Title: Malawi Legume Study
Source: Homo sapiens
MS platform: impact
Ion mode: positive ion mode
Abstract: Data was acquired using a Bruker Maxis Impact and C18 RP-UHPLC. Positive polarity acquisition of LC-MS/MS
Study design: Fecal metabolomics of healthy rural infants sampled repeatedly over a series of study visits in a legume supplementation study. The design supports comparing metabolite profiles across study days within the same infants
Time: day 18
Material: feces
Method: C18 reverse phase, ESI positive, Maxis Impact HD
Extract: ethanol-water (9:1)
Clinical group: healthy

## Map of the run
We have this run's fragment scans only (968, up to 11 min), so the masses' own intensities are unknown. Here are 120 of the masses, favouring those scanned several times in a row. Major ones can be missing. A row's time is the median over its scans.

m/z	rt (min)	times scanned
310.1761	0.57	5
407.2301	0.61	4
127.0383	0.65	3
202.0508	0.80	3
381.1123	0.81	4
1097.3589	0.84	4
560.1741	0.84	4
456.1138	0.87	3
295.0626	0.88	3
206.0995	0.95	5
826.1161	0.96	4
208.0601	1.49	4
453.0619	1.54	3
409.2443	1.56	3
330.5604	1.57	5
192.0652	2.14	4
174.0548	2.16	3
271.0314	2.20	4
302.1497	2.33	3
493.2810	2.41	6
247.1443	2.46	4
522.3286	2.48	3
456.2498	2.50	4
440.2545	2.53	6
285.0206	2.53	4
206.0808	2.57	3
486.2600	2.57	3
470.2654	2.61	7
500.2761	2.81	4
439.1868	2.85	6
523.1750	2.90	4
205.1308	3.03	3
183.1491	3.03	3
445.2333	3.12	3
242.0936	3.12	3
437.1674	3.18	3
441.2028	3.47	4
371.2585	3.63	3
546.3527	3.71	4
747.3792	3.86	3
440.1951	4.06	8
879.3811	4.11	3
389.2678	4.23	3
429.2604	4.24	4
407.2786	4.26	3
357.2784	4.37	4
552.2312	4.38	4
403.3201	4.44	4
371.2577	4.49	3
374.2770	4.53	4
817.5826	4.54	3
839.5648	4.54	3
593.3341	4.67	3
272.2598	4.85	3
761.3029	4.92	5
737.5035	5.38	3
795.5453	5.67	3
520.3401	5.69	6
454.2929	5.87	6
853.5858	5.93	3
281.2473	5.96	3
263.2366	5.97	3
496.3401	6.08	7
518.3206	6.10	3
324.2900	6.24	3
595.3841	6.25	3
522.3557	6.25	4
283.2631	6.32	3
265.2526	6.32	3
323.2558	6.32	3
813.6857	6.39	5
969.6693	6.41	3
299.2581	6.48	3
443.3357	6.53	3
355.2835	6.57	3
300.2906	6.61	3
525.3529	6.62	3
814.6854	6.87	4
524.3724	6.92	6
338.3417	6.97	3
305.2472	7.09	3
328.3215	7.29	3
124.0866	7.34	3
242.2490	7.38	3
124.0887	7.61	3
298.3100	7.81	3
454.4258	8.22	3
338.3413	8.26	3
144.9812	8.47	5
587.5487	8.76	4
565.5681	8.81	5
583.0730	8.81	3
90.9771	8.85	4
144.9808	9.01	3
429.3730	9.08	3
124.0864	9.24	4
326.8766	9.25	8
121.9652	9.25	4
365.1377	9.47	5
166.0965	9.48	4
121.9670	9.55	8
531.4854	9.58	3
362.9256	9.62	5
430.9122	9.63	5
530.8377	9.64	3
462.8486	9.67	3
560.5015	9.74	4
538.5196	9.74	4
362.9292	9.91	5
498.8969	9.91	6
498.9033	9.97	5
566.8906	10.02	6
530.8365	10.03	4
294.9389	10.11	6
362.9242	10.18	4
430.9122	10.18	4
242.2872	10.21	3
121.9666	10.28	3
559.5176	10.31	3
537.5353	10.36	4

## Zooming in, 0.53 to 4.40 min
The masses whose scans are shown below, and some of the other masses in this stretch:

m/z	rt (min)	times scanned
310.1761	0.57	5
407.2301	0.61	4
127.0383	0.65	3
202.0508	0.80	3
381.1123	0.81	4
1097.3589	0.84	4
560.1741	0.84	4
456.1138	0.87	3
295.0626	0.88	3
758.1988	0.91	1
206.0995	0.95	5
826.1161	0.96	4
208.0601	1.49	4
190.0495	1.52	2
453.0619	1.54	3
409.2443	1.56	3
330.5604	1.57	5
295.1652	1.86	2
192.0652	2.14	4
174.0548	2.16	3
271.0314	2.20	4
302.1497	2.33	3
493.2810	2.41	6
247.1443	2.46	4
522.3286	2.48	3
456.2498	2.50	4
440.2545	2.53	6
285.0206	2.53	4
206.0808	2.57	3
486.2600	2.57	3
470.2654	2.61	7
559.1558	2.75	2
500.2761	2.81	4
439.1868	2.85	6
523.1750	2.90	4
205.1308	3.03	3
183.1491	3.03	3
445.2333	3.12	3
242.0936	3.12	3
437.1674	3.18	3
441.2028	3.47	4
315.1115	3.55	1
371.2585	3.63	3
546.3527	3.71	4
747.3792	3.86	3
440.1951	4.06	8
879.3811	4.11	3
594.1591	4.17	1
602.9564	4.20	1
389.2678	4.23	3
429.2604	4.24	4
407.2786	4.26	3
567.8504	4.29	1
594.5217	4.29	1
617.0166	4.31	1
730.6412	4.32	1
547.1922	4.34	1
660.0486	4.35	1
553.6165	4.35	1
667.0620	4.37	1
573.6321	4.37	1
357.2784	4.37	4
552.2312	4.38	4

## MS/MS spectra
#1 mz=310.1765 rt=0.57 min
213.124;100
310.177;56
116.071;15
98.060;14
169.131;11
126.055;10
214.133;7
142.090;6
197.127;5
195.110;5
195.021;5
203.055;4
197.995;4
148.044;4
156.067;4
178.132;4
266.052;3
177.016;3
C15H24N3O4+; most likely C15H23N3O4 as [M+H]+. No structure assigned. Confidence 0.94.
Peak assignments:
- 98.060 = C5H8NO+
- 116.071 = C5H10NO2+ (loss of C10H14N2O2)
- 126.055 = C6H8NO2+ (loss of C9H16N2O2)
- 197.127 = C10H17N2O2+ (loss of C5H7NO2)
- 213.124 = C10H17N2O3+ (loss of C5H7NO)
- 214.133 = C13H16N3+
- 310.177 = precursor

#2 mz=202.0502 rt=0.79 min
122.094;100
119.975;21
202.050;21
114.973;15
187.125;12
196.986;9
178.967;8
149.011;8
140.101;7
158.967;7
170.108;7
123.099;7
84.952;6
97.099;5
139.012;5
[M+Na]+ of C6H13NO3S, probably Cyclamate, O=S(=O)(O)NC1CCCCC1. Confidence 0.73. Likely class: Organic sulfuric acids and derivatives. A better scan would help confirm this.
Peak assignments:
- 122.094 = C6H13NNa+ (loss of SO3)
- 202.050 = precursor
Possible structures for C6H13NO3S [M+Na]+ (probability):
- Cyclamate, O=S(=O)(O)NC1CCCCC1: 0.73
- not listed: 0.27

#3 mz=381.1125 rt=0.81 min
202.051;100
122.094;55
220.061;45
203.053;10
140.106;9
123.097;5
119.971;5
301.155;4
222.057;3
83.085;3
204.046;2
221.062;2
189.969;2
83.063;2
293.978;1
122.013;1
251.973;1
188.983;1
Appears at about the same time as scan 2, and together they fit one molecule, C6H13NO3S, as [M+Na]+ there and [2M+Na]+ here. The ion is then C12H26N2NaO6S2+.
Peak assignments:
- 122.094 = C6H13NNa+
- 140.106 = C8H14NO+
- 220.061 = C6H15NNaO4S+ (loss of C6H11NO2S)

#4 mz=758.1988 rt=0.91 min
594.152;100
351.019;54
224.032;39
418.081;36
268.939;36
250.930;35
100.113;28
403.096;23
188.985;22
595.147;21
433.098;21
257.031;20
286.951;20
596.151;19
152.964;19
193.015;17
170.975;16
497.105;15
By mass alone: 100.113 C6H14N+. No confident formula. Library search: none.

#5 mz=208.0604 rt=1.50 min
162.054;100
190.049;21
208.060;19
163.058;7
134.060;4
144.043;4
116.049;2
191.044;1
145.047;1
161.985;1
Composition C10H10NO4+; not identified further. Confidence 1.00.
Peak assignments:
- 134.060 = C8H8NO+ (loss of C2H2O3)
- 162.054 = C9H8NO2+ (loss of CH2O2)
- 190.049 = C10H8NO3+ (loss of H2O)
- 208.060 = precursor

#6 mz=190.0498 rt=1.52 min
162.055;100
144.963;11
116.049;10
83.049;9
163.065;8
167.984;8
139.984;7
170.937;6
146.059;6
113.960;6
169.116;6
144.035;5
C10H8NO3+; most likely C10H7NO3 as [M+H]+. No structure assigned. Confidence 0.92.
Peak assignments:
- 116.049 = C8H6N+ (loss of C2H2O3)
- 146.059 = C9H8NO+ (loss of CO2)
- 162.055 = C9H8NO2+ (loss of CO)
Possible structures for C10H7NO3 [M+H]+ (probability):
- Kynurenic acid, O=C(O)c1cc(=O)c2ccccc2[nH]1: 0.23
- (4-oxo-1H-quinolin-2-yl) formate, O=COc1cc(=O)c2ccccc2[nH]1: 0.05
- not listed: 0.72

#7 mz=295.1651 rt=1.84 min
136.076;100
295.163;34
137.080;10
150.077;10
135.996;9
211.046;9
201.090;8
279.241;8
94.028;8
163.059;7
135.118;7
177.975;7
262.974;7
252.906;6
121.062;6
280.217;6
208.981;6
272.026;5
C15H23N2O4+; most likely C15H22N2O4 as [M+H]+. No structure assigned. Confidence 0.93.
Peak assignments:
- 94.028 = C5H4NO+
- 135.118 = C10H15+ (loss of C5H8N2O4)
- 136.076 = C8H10NO+ (loss of C7H13NO3)
- 150.077 = C5H12NO4+ (loss of C10H11N)
- 201.090 = C13H13O2+
- 295.163 = precursor

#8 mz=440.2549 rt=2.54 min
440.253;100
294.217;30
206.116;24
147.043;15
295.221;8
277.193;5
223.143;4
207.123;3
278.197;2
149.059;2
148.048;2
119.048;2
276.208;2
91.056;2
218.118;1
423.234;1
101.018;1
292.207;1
Level 3: related to the [M+H]+ ion of Dicoumaroyl Spermidine, O=C(C=Cc1ccc(O)cc1)NCCCCNCCCNC(=O)C=Cc1ccc(O)cc1, with +H2 (+2.0157 Da). Ion C25H34N3O4+, neutral C25H33N3O4. The link is tentative.
Peak assignments:
- 119.048 = C8H7O+
- 147.043 = C9H7O2+
- 149.059 = C9H9O2+
- 206.116 = C12H16NO2+
- 223.143 = C12H19N2O2+
- 276.208 = C16H26N3O+ (loss of C9H8O3)
- 277.193 = C21H25+ (loss of C4H9N3O4)
- 292.207 = C21H26N+ (loss of C4H8N2O4)
- 294.217 = C16H28N3O2+ (loss of C9H6O2)
- 440.253 = precursor

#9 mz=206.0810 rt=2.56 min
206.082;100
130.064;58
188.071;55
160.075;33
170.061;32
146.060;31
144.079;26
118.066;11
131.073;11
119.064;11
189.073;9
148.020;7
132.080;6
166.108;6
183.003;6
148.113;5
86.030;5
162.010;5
Putatively Indolelactic acid (C11H11NO3, [M+H]+): O=C(O)C(O)Cc1c[nH]c2ccccc12.
Peak assignments:
- 130.064 = C9H8N+ indolylmethyl (quinolinium)
- 132.080 = C9H10N+ from *Cc1c[nH]c2ccccc12
- 146.060 = C9H8NO+ (loss of C2H4O2)
- 160.075 = C10H10NO+ (loss of CH2O2)
- 188.071 = C11H10NO2+ (loss of H2O)
- 206.082 = precursor

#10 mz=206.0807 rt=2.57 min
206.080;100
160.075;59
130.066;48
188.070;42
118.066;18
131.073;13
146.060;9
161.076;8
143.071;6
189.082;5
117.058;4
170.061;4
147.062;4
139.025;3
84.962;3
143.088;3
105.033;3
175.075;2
[M+H]+ of C11H11NO3. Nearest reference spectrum Indolelactic acid, c12ccccc1[nH]cc2CC(O)C(=O)O; the fit is partial, so an isomer is as likely. (Organoheterocyclic compounds / Indoles and derivatives).
Peak assignments:
- 118.066 = C8H8N+ (loss of C3H4O3)
- 130.066 = C9H8N+ (loss of C2H4O3)
- 146.060 = C9H8NO+ (loss of C2H4O2)
- 160.075 = C10H10NO+ (loss of CH2O2)
- 170.061 = C11H8NO+ (loss of 2 H2O)
- 188.070 = C11H10NO2+ (loss of H2O)
- 206.080 = precursor

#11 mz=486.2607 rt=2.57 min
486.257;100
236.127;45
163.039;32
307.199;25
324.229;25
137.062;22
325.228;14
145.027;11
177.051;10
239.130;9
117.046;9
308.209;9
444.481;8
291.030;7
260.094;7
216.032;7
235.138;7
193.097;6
C26H36N3O6+; most likely C26H35N3O6 as [M+H]+. No structure assigned. Confidence 0.97.
Peak assignments:
- 163.039 = C9H7O3+
- 177.051 = C5H9N2O5+
- 193.097 = C10H13N2O2+
- 236.127 = C13H18NO3+
- 307.199 = C17H27N2O3+ (loss of C9H9NO3)
- 325.228 = C21H29N2O+ (loss of C5H7NO5)
- 486.257 = precursor
Possible structures for C26H35N3O6 [M+H]+ (probability):
- COc1cc(CCC(=O)NCCCNCCCCNC(=O)C=Cc2ccc(O)c(O)c2)ccc1O (in silico): 0.10
- COc1cc(CCC(=O)NCCCCNCCCNC(=O)C=Cc2ccc(O)c(O)c2)ccc1O (in silico): 0.06
- O=C(C=Cc1ccc(O)c(O)c1)NCCCCNCCCCNC(=O)CCc1ccc(O)c(O)c1 (in silico): 0.05
- not listed: 0.79

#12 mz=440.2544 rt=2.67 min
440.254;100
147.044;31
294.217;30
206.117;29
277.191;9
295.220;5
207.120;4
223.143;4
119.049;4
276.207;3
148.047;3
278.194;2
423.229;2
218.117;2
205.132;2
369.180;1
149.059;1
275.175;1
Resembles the [M+H]+ spectrum of Dicoumaroyl Spermidine (O=C(C=Cc1ccc(O)cc1)NCCCCNCCCNC(=O)C=Cc1ccc(O)cc1, m/z 438.2387); the precursor differs by +H2. That gives C25H33N3O4 ([M+H]+). Probably two more hydrogens (a reduced form); the site is not known. Treat the relationship as a lead only.
Peak assignments:
- 119.049 = C8H7O+
- 147.044 = C9H7O2+
- 149.059 = C9H9O2+
- 205.132 = C12H17N2O+
- 206.117 = C12H16NO2+
- 223.143 = C12H19N2O2+
- 275.175 = C16H23N2O2+ (loss of C9H11NO2)
- 276.207 = C16H26N3O+ (loss of C9H8O3)
- 277.191 = C16H25N2O2+ (loss of C9H9NO2)
- 294.217 = C16H28N3O2+ (loss of C9H6O2)
- 423.229 = C25H31N2O4+ (loss of NH3)
- 440.254 = precursor

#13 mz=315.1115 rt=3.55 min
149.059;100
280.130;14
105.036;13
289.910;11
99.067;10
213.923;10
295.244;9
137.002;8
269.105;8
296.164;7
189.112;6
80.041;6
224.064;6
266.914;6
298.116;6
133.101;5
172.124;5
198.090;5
By mass alone: 133.101 C10H13+. Ranked ion formulas (unconfirmed): C12H19N4O4S+, score 0.11. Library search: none.

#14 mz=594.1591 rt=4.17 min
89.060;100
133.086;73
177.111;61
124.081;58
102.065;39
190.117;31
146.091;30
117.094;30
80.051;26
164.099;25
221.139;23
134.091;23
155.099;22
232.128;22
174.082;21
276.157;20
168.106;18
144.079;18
By mass alone: 146.091 C5H12N3O2+, 102.065 C3H8N3O+, 89.060 C4H9O2+. Often a marker: 89.060 (polyethylene glycol unit); isomers are possible. No confident formula. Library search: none.

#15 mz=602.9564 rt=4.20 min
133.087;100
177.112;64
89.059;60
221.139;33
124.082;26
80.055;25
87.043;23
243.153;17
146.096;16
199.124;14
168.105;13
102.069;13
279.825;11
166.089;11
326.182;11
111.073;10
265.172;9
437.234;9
By mass alone: 89.059 C4H9O2+, 87.043 C4H7O2+. Often a marker: 89.059 (polyethylene glycol unit); isomers are possible. No confident formula. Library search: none.

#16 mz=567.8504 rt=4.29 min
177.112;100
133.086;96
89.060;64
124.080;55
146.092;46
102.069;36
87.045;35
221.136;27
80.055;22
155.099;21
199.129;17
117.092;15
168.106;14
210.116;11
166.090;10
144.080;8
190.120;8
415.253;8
By mass alone: 117.092 C6H13O2+, 89.060 C4H9O2+, 87.045 C4H7O2+. Often a marker: 89.060 (polyethylene glycol unit); isomers are possible. No confident formula. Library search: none.

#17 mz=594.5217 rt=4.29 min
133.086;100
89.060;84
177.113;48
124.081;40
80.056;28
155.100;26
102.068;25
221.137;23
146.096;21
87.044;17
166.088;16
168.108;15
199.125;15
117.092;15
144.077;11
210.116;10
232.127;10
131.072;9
By mass alone: 117.092 C6H13O2+, 89.060 C4H9O2+, 87.044 C4H7O2+. Often a marker: 89.060 (polyethylene glycol unit); isomers are possible. No confident formula. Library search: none.

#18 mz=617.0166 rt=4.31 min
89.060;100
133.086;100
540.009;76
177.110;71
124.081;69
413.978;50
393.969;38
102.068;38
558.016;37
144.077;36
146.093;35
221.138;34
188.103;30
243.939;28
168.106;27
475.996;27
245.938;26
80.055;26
Losses from the precursor: C2H8NO4P to 475.996. By mass alone: 89.060 C4H9O2+. Often a marker: 89.060 (polyethylene glycol unit); isomers are possible. No confident formula. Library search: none.

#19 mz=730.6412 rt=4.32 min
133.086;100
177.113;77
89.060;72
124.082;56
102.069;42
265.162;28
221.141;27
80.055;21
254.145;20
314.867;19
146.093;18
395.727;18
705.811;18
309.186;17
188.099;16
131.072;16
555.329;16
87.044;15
By mass alone: 89.060 C4H9O2+, 87.044 C4H7O2+. Often a marker: 89.060 (polyethylene glycol unit); isomers are possible. No confident formula. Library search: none.

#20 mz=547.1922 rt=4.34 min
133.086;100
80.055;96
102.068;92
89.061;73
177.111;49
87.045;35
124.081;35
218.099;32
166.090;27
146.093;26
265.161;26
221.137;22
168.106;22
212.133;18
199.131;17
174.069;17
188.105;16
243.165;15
Best ion formula, uncertain: C31H31O9+. A better scan would help confirm this.

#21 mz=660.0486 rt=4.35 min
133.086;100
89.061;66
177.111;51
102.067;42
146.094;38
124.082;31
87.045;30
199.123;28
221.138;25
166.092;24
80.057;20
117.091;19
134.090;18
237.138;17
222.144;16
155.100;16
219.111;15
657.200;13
By mass alone: 87.045 C4H7O2+. No confident formula. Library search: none.

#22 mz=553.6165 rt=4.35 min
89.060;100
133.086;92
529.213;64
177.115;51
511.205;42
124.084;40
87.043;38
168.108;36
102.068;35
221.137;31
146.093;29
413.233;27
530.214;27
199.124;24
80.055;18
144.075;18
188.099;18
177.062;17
By mass alone: 133.086 C6H13O3+, 89.060 C4H9O2+, 87.043 C4H7O2+. Often a marker: 133.086 (polyethylene glycol unit), 89.060 (polyethylene glycol unit); isomers are possible. No confident formula. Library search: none.

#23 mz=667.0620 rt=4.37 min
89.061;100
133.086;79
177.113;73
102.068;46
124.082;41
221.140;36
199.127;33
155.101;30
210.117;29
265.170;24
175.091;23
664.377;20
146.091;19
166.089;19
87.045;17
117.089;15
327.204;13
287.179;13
By mass alone: 146.091 C5H12N3O2+, 89.061 C4H9O2+. Often a marker: 89.061 (polyethylene glycol unit); isomers are possible. No confident formula. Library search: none.

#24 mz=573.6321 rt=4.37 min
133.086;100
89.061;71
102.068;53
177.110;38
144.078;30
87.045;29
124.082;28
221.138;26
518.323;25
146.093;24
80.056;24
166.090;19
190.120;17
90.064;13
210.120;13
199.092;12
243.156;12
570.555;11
By mass alone: 89.061 C4H9O2+, 87.045 C4H7O2+. Often a marker: 89.061 (polyethylene glycol unit); isomers are possible. No confident formula. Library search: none.

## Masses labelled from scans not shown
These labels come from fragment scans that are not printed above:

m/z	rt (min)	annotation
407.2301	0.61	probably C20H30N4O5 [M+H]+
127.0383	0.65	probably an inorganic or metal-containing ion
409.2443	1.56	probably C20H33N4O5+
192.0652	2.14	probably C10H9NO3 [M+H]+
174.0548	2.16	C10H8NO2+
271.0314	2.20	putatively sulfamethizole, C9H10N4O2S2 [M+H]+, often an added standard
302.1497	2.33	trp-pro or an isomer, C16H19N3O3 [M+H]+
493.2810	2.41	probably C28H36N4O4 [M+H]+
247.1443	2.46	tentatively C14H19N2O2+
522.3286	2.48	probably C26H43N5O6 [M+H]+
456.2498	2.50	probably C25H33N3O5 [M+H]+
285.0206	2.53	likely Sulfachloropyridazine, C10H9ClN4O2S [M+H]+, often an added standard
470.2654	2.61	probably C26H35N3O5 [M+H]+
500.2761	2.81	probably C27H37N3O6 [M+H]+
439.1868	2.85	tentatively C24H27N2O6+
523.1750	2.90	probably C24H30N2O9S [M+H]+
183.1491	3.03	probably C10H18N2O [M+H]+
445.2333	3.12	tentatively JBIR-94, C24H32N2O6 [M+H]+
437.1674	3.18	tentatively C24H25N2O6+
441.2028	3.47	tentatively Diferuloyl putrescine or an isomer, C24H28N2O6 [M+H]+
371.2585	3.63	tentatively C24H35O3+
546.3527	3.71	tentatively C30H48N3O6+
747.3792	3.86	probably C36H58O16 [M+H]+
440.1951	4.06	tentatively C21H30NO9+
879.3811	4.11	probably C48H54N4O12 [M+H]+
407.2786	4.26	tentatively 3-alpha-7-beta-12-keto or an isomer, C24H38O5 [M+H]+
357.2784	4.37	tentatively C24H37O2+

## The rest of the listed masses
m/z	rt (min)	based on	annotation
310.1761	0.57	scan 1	probably C15H23N3O4 [M+H]+
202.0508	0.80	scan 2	likely Cyclamate, C6H13NO3S [M+Na]+
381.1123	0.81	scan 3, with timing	probably [2M+Na]+ of the molecule that gives 202.0508 (likely Cyclamate)
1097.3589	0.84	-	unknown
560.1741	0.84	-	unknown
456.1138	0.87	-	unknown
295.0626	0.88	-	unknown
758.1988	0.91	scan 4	unknown
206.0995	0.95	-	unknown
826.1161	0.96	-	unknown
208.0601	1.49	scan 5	C10H10NO4+
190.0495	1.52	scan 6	probably C10H7NO3 [M+H]+
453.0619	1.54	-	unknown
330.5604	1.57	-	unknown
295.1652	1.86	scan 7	probably C15H22N2O4 [M+H]+
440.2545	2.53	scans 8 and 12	probably C25H33N3O4 [M+H]+
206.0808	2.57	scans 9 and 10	putatively Indolelactic acid, C11H11NO3 [M+H]+
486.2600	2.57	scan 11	probably C26H35N3O6 [M+H]+
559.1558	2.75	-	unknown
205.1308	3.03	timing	probably [M+Na]+ of the molecule that gives 183.1491 (C10H18N2O)
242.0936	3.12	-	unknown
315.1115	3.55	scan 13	unknown
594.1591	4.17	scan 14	unknown
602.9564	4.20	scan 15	unknown
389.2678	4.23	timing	probably [M+H-H2O]+ of the molecule that gives 407.2786 (tentatively 3-alpha-7-beta-12-keto or an isomer)
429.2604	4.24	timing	probably [M+Na]+ of the molecule that gives 407.2786 (tentatively 3-alpha-7-beta-12-keto or an isomer)
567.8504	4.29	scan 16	unknown
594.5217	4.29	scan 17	unknown
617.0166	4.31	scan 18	unknown
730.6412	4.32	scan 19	unknown
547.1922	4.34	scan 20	tentatively C31H31O9+
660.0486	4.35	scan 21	unknown
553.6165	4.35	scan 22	unknown
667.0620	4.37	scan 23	unknown
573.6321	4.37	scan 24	unknown
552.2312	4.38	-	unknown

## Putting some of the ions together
- At 0.80 min, 2 masses probably come from one molecule, likely Cyclamate (C6H13NO3S): 202.0508 [M+Na]+ and 381.1123 [2M+Na]+.
- At 3.03 min, 2 masses probably come from one molecule, C10H18N2O: 183.1491 [M+H]+ and 205.1308 [M+Na]+.
- At 4.26 min, 3 masses probably come from one molecule, tentatively 3-alpha-7-beta-12-keto or an isomer (C24H38O5): 407.2786 [M+H]+, 429.2604 [M+Na]+ and 389.2678 [M+H-H2O]+.